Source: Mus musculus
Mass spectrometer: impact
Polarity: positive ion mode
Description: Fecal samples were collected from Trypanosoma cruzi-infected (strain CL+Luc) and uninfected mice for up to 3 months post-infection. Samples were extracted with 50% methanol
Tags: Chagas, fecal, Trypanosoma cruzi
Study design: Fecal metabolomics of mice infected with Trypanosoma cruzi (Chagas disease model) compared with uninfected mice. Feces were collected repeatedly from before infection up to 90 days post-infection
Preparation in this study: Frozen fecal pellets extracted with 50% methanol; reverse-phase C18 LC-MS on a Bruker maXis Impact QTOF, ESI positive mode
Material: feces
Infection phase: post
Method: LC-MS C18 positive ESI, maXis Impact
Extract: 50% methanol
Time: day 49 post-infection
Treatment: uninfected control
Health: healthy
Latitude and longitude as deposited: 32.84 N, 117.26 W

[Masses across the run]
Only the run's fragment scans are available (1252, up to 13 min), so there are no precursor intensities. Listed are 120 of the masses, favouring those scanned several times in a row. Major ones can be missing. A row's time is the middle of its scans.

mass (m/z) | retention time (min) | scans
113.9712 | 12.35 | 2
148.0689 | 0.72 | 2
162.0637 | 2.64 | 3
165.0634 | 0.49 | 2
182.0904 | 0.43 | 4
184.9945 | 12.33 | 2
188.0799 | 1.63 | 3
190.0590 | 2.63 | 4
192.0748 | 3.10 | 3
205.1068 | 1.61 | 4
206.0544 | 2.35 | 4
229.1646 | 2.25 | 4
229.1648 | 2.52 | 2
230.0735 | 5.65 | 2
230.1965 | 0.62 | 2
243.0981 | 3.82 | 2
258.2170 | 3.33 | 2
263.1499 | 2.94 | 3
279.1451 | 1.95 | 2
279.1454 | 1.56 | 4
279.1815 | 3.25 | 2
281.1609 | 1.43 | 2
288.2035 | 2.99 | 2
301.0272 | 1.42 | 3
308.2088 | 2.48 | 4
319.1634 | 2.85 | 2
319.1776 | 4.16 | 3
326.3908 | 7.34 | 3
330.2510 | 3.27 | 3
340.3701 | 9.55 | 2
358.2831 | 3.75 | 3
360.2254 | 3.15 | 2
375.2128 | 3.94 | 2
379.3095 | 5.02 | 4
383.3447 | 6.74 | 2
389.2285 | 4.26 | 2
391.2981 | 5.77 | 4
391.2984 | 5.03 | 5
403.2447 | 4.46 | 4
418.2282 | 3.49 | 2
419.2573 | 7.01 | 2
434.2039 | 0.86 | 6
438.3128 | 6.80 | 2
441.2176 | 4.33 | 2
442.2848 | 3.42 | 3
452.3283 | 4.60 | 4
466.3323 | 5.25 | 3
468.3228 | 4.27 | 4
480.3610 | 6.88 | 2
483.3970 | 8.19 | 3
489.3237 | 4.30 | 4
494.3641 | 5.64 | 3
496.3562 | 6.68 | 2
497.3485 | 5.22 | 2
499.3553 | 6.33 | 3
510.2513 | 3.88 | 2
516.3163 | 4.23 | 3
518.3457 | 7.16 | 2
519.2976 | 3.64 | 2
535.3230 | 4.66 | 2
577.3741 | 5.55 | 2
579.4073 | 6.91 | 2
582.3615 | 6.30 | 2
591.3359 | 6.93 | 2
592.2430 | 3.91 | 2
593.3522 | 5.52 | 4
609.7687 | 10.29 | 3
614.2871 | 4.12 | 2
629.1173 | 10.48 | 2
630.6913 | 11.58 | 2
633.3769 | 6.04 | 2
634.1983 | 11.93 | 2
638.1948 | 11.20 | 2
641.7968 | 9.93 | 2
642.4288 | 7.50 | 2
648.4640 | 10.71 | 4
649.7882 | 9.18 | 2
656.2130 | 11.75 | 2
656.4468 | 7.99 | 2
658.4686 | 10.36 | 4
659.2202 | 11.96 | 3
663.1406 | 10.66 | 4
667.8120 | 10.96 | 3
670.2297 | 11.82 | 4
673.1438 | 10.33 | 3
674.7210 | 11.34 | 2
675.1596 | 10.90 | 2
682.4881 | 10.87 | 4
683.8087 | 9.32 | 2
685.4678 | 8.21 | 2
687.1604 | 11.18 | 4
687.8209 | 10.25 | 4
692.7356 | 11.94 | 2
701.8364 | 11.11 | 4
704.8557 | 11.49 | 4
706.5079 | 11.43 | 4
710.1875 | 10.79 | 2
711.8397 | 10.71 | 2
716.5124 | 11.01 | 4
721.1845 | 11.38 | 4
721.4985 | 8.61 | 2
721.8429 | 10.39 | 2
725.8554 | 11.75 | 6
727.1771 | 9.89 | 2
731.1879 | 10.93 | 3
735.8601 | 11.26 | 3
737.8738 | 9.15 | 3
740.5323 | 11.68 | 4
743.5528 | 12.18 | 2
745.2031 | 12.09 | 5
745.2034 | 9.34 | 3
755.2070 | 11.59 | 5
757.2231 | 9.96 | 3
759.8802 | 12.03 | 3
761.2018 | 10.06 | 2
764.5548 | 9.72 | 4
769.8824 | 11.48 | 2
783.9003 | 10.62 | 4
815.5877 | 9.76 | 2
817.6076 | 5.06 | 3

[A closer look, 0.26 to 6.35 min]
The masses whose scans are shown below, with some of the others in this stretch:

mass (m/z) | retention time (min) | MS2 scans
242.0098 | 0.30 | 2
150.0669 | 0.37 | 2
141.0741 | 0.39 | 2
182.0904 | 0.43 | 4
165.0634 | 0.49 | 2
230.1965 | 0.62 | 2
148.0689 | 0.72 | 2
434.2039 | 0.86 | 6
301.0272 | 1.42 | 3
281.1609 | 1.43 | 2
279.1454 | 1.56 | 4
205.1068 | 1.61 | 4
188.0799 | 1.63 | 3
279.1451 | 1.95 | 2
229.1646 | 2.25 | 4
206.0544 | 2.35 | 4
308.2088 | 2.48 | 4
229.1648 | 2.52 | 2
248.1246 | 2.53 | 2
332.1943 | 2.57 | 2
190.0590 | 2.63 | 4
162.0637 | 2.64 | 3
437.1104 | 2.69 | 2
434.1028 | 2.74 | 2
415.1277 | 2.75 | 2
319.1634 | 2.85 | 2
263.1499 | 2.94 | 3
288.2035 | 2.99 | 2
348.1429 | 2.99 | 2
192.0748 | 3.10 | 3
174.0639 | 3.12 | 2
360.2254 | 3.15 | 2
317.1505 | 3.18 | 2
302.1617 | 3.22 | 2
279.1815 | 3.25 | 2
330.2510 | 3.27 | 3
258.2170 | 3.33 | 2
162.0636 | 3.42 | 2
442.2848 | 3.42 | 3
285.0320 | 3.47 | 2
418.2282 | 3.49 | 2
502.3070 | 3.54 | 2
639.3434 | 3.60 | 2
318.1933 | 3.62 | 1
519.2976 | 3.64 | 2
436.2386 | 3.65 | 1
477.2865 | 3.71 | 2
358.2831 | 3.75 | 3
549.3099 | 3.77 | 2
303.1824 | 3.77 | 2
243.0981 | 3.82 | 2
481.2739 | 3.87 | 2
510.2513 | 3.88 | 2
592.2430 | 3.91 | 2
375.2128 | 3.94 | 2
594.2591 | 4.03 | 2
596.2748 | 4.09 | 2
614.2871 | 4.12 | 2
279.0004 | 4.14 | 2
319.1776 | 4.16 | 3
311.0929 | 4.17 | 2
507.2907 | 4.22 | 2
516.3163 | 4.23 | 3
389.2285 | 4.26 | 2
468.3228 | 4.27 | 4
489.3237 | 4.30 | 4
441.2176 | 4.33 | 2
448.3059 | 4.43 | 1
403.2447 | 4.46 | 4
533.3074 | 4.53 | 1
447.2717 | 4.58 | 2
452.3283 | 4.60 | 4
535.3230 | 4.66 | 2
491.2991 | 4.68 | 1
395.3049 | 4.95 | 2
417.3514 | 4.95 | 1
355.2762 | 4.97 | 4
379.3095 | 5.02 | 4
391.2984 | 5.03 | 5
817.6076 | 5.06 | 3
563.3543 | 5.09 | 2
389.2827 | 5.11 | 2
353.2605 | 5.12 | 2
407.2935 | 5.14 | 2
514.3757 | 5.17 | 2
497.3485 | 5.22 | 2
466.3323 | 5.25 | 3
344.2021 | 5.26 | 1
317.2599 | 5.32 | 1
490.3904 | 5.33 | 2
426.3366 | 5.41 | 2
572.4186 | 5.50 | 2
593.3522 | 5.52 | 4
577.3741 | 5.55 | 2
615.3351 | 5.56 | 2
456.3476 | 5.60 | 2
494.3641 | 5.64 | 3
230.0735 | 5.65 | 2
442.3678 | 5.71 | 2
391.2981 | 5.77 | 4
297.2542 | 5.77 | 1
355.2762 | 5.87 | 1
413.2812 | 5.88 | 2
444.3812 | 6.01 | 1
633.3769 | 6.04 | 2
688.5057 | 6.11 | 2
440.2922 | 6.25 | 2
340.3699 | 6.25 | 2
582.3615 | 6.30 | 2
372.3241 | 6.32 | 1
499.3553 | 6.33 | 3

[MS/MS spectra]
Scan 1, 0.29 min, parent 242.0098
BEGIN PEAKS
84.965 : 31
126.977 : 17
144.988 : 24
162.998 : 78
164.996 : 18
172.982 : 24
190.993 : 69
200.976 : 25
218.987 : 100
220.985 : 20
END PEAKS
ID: Likely inorganic or metal-containing ion. Confidence 0.80.

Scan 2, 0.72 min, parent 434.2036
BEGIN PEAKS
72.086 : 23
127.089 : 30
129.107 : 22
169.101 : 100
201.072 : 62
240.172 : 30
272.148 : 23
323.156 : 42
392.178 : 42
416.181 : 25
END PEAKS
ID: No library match. No formula scored well. Neutral losses: C6H10O5 to 272.148. By mass alone: 127.089 C6H11N2O+.

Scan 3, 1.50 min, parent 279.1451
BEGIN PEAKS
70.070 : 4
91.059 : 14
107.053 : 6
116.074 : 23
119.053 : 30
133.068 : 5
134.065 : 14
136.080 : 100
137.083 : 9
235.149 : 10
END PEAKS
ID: Tentative composition C12H23O7+. This spectrum alone may not be enough to confirm it. Much of the strong signal is not assigned to this ion.

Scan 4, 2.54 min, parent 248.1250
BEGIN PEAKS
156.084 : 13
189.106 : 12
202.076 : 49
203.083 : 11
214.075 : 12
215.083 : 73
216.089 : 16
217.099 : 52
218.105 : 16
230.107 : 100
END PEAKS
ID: Likely metal adduct ion. Confidence 0.51.

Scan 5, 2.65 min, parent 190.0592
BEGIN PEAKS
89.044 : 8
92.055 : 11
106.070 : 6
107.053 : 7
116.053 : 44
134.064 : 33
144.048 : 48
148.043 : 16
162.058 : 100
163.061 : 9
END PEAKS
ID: Reads as aluminium adduct ion (AlC10H11O2+). Confidence 0.58.

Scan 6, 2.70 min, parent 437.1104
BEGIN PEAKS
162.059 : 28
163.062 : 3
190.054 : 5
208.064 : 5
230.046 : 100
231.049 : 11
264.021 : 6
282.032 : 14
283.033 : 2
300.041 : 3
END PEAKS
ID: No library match. No formula scored well.

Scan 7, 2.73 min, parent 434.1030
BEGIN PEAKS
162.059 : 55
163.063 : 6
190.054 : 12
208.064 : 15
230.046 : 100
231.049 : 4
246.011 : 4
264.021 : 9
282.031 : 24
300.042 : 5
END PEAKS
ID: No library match. Tentative formulas, best first: C19H20N3O7S+ 0.29.

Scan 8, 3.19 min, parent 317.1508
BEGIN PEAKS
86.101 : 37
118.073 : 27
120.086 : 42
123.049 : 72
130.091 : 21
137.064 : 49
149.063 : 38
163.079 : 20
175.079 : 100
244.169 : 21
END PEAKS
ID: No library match. No formula scored well.

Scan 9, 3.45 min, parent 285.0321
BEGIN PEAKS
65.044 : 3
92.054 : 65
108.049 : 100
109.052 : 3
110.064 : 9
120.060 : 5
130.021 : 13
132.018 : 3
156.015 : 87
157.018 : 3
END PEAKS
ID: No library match. Tentative formulas, best first: C7H14N2O6PS+ 0.13.

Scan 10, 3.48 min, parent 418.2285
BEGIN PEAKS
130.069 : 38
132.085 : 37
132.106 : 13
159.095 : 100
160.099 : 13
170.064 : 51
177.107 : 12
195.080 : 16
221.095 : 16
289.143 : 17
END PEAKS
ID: Tentative composition C17H32N5O7+. This spectrum alone may not be enough to confirm it.

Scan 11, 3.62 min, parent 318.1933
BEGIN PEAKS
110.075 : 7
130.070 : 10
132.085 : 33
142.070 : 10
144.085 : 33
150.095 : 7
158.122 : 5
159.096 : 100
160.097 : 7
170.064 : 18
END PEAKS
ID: Tentative composition C15H28NO6+. This spectrum alone may not be enough to confirm it. Much of the strong signal is not assigned to this ion.

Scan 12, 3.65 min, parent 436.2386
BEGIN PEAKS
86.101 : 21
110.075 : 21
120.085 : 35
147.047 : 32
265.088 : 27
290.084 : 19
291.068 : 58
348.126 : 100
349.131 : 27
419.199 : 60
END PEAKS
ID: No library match. No formula scored well.

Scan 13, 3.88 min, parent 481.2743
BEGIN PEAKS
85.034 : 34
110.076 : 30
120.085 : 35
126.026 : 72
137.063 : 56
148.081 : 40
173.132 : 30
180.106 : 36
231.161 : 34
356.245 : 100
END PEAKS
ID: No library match. No formula scored well.

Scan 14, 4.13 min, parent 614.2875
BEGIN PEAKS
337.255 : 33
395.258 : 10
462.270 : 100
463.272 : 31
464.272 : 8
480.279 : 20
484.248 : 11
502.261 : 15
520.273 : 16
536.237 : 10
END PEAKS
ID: [M+NH4]+ of C26H45NO10S2; a weak lead is 3-Sulfocholyltaurine, CC(CCC(=O)NCCS(=O)(=O)O)C1CCC2C3C(O)CC4CC(OS(=O)(=O)O)CCC4(C)C3CC(O)C12C or something close to it. What was isolated is the M+1 isotope of that ion. Confidence 0.50.

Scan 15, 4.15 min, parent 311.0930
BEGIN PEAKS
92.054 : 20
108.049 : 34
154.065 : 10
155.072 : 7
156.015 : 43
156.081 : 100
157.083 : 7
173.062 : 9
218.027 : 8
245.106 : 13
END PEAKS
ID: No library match. No formula scored well.

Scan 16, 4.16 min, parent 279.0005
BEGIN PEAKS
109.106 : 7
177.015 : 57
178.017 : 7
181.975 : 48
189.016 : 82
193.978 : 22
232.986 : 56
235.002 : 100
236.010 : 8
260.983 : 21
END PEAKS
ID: Likely metal adduct ion. Confidence 0.65.

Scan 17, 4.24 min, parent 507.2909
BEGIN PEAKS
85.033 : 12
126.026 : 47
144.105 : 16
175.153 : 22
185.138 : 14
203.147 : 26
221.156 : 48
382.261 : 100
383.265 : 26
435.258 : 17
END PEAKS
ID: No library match. Tentative formulas, best first: C27H43N2O5S+ 0.09.

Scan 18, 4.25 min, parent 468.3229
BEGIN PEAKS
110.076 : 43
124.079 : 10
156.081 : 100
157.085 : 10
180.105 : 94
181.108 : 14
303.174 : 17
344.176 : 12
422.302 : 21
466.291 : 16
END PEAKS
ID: Tentative composition C28H42N3O3+. This scan alone may not settle the call.

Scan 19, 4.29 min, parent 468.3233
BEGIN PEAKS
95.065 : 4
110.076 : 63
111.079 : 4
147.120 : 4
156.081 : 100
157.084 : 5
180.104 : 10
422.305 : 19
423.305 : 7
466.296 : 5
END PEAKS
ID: [M+H]+ of C28H41N3O3; a weak lead is CCC=CCC=CCC=CCC=CCC=CCCCCCC(=O)NC(Cc1ncc[nH]1)C(=O)O or something close to it. This scan alone may not settle the call. Confidence 0.63.
Assigned peaks: m/z 156.081 C11H10N+; m/z 180.104 C10H14NO2+; m/z 423.305 C27H39N2O2+ (CH3NO lost)
Structure candidates for C28H41N3O3 [M+H]+, most likely first: CCC=CCC=CCC=CCC=CCC=CCCCCCC(=O)NC(Cc1ncc[nH]1)C(=O)O, p=0.21; something else, p=0.79

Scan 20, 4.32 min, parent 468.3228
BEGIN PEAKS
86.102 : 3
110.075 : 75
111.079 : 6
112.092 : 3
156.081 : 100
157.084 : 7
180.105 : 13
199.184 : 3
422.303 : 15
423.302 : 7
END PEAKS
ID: Tentative composition C28H42N3O3+. This scan alone may not settle the call.

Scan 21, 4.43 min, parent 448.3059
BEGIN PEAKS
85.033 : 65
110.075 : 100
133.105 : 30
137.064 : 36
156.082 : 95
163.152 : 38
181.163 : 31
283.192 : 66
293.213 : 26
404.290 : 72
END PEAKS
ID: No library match. No formula scored well. By mass alone: 156.082 C11H10N+.

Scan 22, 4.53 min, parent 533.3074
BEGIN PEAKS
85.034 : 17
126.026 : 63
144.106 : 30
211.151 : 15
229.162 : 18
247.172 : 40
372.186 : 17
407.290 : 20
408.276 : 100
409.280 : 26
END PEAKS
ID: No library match. No formula scored well.

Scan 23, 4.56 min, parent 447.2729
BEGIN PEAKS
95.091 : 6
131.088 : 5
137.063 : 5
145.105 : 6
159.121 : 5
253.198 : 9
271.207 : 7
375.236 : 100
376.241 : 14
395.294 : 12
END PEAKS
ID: Tentative composition C24H40NaO6+. This ion alone may not settle the call. Much of the strong signal is not assigned to this ion.

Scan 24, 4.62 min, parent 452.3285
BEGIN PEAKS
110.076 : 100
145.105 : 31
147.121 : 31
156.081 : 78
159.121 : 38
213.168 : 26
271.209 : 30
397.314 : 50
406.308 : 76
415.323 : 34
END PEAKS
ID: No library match. No formula scored well.

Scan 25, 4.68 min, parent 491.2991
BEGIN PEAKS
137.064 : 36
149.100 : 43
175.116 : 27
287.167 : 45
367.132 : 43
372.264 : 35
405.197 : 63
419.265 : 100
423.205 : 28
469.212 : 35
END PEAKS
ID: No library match. No formula scored well.

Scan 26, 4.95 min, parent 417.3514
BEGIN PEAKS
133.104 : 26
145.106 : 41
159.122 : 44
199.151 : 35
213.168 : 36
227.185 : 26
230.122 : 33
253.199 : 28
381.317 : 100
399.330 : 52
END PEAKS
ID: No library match. No formula scored well.

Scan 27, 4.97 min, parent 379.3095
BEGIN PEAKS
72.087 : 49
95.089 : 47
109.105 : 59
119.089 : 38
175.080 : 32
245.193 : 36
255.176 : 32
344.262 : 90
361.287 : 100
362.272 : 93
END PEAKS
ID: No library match. No formula scored well.

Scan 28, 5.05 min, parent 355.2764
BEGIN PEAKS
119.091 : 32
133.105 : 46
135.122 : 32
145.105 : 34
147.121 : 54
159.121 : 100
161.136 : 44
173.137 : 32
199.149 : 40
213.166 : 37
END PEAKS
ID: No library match. Tentative formulas, best first: C20H39N2OS+ 0.11.

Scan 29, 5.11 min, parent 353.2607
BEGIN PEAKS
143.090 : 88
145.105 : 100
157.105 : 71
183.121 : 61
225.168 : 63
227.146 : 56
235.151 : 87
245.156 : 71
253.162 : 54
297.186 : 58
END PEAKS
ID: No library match. Tentative formulas, best first: C20H37N2OS+ 0.09.

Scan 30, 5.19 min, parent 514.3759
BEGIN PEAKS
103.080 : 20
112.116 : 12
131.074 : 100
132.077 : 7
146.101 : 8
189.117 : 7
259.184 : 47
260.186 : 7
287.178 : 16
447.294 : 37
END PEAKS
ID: Tentative composition C28H52NO7+.

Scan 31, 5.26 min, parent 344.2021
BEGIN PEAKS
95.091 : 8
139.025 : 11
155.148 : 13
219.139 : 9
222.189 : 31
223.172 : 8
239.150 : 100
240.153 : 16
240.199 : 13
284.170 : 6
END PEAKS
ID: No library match. Tentative formulas, best first: C16H30N3O3S+ 0.15.

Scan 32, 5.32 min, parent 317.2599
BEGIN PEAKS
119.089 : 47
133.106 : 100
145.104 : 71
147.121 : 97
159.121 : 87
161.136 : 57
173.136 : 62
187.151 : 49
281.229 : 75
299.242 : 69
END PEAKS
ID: Tentative composition C20H33N2O+. Much of the strong signal is not assigned to this ion.

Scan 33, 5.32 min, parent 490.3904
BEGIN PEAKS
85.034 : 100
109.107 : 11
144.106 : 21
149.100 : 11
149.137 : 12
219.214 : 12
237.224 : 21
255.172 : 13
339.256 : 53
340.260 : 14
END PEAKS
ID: Tentative composition C30H52NO4+. This scan alone may not settle the call.

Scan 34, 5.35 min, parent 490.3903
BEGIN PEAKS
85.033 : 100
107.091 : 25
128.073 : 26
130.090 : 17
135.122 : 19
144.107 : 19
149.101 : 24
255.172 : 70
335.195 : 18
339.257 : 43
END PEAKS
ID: Tentative composition C30H52NO4+.

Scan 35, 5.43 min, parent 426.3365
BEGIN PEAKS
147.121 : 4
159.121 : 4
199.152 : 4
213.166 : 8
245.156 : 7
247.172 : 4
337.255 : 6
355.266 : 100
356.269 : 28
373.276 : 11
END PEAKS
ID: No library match. Tentative formulas, best first: C28H44NO2+ 0.27.

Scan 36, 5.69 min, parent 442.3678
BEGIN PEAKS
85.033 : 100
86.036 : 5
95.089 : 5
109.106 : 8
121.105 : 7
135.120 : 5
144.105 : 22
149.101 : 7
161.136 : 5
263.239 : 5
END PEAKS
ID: Tentative composition C29H48NO2+. This ion alone may not settle the call.

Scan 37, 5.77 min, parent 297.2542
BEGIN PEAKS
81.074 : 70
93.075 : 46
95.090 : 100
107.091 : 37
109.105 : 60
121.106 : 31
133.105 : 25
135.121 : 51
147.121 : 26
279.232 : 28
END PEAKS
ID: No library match. No formula scored well.

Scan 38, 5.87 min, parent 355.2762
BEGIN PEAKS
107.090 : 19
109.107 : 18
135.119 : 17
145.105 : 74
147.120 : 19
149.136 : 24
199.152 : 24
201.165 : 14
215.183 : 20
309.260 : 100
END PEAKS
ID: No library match. Tentative formulas, best first: C20H39N2OS+ 0.13. By mass alone: 135.119 C10H15+.

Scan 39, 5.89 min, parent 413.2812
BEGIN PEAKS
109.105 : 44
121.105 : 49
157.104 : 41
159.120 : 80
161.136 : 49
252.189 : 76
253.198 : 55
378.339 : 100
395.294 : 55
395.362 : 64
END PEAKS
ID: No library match. No formula scored well.

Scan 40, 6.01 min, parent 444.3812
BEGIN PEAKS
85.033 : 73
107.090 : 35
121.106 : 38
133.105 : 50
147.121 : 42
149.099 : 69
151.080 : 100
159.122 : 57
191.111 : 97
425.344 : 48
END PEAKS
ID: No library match. No formula scored well.

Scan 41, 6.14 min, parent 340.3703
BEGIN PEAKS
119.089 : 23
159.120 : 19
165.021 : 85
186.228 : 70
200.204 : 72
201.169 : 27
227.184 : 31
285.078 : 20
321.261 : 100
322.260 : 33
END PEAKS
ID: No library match. No formula scored well.

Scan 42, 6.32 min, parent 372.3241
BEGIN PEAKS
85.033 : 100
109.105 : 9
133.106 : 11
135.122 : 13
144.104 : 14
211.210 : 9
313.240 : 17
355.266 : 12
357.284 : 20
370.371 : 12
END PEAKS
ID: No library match. No formula scored well. By mass alone: 144.104 C7H14NO2+.

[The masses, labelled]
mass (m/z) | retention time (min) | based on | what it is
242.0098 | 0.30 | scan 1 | probably an inorganic or metal-containing ion
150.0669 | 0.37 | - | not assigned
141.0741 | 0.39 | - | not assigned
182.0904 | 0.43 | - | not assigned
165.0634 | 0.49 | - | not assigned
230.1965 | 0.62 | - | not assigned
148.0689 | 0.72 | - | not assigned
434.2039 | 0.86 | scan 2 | not assigned
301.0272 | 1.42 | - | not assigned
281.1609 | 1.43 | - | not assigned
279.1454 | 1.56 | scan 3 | tentatively C12H23O7+ (the spectrum may be mixed)
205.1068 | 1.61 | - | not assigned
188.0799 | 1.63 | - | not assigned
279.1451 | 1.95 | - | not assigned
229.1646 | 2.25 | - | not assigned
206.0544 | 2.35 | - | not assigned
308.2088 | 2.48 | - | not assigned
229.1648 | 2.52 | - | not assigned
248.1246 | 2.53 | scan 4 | probably a metal adduct ion
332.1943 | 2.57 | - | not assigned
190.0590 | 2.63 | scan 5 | probably an aluminium adduct ion
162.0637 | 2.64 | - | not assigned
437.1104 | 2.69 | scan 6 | not assigned
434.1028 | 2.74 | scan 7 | not assigned
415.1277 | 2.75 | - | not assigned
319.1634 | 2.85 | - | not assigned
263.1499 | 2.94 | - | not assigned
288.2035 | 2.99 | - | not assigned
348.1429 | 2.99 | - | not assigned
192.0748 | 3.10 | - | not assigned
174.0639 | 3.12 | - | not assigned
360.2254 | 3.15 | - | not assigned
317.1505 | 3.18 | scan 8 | not assigned
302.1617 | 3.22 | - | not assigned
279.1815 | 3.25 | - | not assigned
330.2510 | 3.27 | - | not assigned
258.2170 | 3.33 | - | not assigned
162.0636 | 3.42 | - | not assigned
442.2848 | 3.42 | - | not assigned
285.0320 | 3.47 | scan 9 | not assigned
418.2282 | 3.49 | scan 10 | tentatively C17H32N5O7+
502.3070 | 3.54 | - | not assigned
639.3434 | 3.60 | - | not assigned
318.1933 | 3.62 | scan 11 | tentatively C15H28NO6+ (the spectrum may be mixed)
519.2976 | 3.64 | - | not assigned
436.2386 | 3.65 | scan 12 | not assigned
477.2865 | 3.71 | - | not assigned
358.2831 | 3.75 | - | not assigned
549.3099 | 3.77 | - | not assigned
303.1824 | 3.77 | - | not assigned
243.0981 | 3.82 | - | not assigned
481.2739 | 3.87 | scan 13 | not assigned
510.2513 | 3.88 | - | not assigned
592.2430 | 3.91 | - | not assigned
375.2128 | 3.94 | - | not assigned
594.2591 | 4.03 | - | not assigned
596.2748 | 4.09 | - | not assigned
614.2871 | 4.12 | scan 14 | perhaps an isotope peak of C26H49N2O10S2+
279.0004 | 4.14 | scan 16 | probably a metal adduct ion
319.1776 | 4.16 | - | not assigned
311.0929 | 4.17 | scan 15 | not assigned
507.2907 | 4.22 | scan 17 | not assigned
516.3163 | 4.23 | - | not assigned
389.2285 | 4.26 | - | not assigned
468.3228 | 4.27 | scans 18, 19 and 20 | tentatively CCC=CCC=CCC=CCC=CCC=CCCCCCC(=O)NC(Cc1ncc[nH]1)C(=O)O or an isomer, C28H41N3O3 [M+H]+
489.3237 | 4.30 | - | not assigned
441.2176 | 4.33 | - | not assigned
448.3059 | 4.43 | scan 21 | not assigned
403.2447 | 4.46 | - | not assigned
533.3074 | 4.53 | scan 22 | not assigned
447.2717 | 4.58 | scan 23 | tentatively C24H40NaO6+ (the spectrum may be mixed)
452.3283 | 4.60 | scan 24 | not assigned
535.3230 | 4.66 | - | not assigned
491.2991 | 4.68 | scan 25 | not assigned
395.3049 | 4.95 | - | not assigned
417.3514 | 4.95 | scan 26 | not assigned
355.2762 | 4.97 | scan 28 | not assigned
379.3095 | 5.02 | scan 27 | not assigned
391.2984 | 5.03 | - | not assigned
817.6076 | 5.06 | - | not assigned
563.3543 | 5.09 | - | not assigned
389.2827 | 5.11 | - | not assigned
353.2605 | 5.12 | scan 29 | not assigned
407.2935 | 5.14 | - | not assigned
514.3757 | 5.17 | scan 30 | tentatively C28H52NO7+
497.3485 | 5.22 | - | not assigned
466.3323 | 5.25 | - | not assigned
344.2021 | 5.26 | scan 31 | not assigned
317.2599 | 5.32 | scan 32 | tentatively C20H33N2O+ (the spectrum may be mixed)
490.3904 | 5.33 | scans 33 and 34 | tentatively C30H52NO4+
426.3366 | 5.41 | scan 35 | not assigned
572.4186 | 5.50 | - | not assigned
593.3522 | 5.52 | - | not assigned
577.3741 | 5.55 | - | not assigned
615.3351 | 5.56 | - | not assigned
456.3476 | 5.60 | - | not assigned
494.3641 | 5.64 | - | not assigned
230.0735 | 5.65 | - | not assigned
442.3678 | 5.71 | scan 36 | tentatively C29H48NO2+
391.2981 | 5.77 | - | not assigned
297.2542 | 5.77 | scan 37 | not assigned
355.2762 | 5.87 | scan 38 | not assigned
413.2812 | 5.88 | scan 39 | not assigned
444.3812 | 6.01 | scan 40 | not assigned
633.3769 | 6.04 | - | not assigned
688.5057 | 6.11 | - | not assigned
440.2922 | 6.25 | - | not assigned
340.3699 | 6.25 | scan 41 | not assigned
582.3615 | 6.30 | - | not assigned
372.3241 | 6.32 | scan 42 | not assigned
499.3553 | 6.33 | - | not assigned